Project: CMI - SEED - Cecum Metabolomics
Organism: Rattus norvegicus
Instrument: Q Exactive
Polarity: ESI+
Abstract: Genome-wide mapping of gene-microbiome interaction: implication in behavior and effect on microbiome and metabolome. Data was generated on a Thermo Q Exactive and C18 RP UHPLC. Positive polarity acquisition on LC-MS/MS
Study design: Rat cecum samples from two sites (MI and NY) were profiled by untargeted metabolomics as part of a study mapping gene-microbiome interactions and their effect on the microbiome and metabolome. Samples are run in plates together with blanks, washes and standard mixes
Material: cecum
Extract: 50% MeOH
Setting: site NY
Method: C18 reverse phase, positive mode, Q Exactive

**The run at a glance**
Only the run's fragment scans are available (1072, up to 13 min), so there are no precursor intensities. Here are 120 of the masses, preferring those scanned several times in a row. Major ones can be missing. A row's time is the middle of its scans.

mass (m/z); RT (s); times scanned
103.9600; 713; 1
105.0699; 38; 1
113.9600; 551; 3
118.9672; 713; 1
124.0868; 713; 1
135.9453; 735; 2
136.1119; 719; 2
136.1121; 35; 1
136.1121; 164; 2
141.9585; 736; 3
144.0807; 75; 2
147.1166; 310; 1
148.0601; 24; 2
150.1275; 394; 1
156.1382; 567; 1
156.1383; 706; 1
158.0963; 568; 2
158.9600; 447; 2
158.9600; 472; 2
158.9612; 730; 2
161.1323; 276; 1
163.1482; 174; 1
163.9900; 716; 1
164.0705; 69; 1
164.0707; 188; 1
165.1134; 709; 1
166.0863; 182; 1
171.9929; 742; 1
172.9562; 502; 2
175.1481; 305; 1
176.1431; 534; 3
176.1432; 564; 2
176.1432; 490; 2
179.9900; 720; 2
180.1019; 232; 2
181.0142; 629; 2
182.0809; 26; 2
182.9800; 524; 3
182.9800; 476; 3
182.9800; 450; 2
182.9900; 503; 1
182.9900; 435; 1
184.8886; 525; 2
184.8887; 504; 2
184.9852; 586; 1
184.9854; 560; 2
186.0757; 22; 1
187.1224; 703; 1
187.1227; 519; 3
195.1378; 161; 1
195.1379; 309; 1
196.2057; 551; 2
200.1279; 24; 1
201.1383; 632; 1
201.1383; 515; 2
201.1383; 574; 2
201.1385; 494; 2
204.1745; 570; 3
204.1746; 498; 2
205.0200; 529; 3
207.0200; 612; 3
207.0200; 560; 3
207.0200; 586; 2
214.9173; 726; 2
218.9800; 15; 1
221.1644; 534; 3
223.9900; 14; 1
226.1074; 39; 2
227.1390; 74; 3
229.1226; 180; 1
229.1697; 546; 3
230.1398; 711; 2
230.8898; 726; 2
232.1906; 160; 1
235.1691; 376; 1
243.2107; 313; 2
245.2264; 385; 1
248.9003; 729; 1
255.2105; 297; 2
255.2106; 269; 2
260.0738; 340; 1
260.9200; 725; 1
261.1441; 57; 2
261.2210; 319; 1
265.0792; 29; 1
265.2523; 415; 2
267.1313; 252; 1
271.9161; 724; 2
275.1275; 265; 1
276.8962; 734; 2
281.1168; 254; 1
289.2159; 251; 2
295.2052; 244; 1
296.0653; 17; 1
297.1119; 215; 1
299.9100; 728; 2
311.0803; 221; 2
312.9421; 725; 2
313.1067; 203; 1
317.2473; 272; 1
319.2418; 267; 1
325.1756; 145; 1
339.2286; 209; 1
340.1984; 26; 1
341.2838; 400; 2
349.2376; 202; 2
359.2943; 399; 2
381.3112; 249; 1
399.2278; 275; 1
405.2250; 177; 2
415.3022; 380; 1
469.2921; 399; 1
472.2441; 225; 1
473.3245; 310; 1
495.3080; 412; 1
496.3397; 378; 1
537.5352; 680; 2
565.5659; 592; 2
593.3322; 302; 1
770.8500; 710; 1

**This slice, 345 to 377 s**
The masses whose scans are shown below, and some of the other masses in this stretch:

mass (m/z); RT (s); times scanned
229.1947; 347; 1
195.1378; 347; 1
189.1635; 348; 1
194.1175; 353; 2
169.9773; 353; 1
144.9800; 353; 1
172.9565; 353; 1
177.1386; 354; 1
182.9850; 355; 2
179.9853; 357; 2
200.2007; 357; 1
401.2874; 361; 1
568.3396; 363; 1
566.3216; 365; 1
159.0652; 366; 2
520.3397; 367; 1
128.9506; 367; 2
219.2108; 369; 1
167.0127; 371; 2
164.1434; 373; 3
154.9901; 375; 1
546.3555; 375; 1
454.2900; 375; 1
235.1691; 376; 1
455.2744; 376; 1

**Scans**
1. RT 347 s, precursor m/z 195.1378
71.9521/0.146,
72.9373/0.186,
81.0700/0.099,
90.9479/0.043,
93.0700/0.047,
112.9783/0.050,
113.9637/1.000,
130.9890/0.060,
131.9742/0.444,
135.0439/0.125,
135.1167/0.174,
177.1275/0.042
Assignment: Losses from the precursor: C2H4O2 to 135.1167. Fragment formulas: 177.1275 C12H17O+, 135.1167 C10H15+, 93.0700 C7H9+, 81.0700 C6H9+. C12H19O2+; most likely C12H18O2 as [M+H]+. No structure assigned. Much of the strong signal is not assigned to this ion.

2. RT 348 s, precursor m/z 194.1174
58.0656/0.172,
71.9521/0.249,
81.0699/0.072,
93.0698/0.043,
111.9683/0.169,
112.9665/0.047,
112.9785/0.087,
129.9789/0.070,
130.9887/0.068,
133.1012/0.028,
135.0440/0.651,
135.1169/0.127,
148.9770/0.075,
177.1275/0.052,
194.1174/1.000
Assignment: Losses from the precursor: C3H9N to 135.0440. Peaks explained: 135.1169 C10H15+, 135.0440 C8H7O2+, 58.0656 C3H8N+. C11H16NO2+; most likely C11H16NO2 as [M]+. No structure assigned.
Structure candidates for C11H16NO2 [M]+, most likely first: (4-carboxyphenyl)methyl-trimethylazanium, C[N+](C)(C)Cc1ccc(C(=O)O)cc1: 0.48; (3-carboxyphenyl)methyl-trimethylazanium, C[N+](C)(C)Cc1cccc(C(=O)O)c1: 0.03; none of these: 0.49

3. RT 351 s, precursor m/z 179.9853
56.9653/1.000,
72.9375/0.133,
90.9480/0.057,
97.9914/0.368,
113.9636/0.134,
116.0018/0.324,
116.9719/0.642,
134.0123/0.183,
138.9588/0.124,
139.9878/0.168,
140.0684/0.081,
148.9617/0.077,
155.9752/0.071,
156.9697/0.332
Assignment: Likely inorganic or metal-containing ion.

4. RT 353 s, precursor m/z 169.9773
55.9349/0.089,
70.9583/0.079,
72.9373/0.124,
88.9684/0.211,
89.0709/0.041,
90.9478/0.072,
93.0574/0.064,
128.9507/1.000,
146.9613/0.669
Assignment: Likely inorganic or metal-containing ion.

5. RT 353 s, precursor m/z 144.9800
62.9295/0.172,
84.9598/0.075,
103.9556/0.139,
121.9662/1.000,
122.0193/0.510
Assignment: Likely inorganic or metal-containing ion.

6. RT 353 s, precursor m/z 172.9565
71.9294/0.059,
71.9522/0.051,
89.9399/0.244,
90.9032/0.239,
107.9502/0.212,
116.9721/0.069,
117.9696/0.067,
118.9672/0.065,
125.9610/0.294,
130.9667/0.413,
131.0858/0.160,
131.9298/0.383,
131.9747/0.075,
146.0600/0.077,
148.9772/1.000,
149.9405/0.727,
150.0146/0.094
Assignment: Likely inorganic or metal-containing ion.

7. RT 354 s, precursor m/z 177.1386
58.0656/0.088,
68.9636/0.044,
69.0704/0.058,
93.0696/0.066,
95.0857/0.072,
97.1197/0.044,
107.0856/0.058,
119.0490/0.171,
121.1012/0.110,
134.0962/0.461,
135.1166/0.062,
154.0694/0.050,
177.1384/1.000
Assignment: Fragments: 135.1166 C10H15+, 134.0962 C9H12N+, 121.1012 C9H13+, 95.0857 C7H11+, 93.0696 C7H9+, 58.0656 C3H8N+. C11H17N2+; most likely C11H16N2 as [M+H]+. No structure assigned.
Structure candidates for C11H16N2 [M+H]+, most likely first: 1-(3-Methylphenyl)piperazine, Cc1cccc(N2CCNCC2)c1: 0.10; 1-(4-methylphenyl)piperazine, Cc1ccc(N2CCNCC2)cc1: 0.06; Ortho-Methylphenylpiperazine, Cc1ccccc1N1CCNCC1: 0.04; none of these: 0.80

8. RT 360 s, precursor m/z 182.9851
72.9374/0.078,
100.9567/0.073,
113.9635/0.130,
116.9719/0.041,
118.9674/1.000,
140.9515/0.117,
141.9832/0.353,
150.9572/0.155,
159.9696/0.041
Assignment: Likely inorganic or metal-containing ion.

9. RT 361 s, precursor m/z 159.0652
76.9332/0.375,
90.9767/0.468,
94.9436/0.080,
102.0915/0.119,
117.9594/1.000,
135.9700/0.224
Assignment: Likely inorganic or metal-containing ion.

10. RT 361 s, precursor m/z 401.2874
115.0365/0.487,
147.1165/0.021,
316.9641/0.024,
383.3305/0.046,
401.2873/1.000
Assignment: C20H42NaO6+; most likely C20H42O6 as [M+Na]+. No structure assigned. This scan alone may not settle the call.

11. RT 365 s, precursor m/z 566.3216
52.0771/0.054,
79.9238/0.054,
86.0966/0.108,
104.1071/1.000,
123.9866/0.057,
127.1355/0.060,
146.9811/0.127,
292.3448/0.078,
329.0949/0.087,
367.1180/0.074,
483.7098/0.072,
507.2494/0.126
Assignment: Losses from the precursor: C3H9N to 507.2494. Assigned product ions: 507.2494 C25H41NaO7P+, 146.9811 C2H5NaO4P+, 104.1071 C5H14NO+, 86.0966 C5H12N+. Tentatively the lipid LPC 20:4 (C28H50NO7P, [M+Na]+).

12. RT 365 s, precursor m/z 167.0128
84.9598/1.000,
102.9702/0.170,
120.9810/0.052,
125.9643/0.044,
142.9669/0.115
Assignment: Likely inorganic or metal-containing ion.

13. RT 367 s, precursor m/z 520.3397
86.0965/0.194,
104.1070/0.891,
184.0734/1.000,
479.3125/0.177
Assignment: Fragment formulas: 479.3125 C24H48O7P+, 184.0734 C5H15NO4P+, 104.1070 C5H14NO+, 86.0965 C5H12N+. Tentatively the lipid LPC 18:2 (C26H50NO7P, [M+H]+).

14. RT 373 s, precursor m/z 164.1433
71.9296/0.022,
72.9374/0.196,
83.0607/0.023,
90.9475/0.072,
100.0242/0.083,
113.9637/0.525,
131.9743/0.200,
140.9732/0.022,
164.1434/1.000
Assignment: Likely inorganic or metal-containing ion.

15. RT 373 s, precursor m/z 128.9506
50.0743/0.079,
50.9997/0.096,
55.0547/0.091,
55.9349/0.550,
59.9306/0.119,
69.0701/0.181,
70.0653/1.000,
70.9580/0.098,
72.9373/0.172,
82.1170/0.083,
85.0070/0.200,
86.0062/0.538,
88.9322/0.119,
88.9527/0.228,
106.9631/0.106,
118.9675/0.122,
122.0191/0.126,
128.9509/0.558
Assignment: Reads as iron adduct ion (FeC2H3NO2+). This scan alone may not settle the call.

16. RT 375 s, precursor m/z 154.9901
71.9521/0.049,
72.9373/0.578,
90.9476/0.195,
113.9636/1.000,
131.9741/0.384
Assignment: Likely inorganic or metal-containing ion.

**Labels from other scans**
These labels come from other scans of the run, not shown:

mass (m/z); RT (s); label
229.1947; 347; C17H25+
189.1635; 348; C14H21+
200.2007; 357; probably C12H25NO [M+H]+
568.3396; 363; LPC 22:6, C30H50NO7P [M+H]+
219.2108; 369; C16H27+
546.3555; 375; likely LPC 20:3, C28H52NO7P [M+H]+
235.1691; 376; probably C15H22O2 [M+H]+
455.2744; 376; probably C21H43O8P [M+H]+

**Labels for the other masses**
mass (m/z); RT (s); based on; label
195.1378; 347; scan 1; probably C12H18O2 [M+H]+ (the spectrum may be mixed)
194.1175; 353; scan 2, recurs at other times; probably C11H16NO2 [M]+ (perhaps background, or a peak's tail)
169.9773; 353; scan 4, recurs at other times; probably an inorganic or metal-containing ion (perhaps background, or a peak's tail)
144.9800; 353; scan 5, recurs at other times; probably an inorganic or metal-containing ion (perhaps background, or a peak's tail)
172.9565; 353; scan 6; probably an inorganic or metal-containing ion
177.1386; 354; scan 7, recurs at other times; probably C11H16N2 [M+H]+ (perhaps background, or a peak's tail)
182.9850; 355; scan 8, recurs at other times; probably an inorganic or metal-containing ion (perhaps background, or a peak's tail)
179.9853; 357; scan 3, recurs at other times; probably an inorganic or metal-containing ion (perhaps background, or a peak's tail)
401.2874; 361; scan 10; probably C20H42O6 [M+Na]+
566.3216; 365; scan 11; tentatively LPC 20:4, C28H50NO7P [M+Na]+
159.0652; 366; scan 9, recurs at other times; probably an inorganic or metal-containing ion (perhaps background, or a peak's tail)
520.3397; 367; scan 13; tentatively LPC 18:2, C26H50NO7P [M+H]+
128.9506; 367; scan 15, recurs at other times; probably an iron adduct ion (perhaps background, or a peak's tail)
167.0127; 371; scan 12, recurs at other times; probably an inorganic or metal-containing ion (perhaps background, or a peak's tail)
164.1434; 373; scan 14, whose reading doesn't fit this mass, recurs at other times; no label (perhaps background, or a peak's tail)
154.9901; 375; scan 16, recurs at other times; probably an inorganic or metal-containing ion (perhaps background, or a peak's tail)
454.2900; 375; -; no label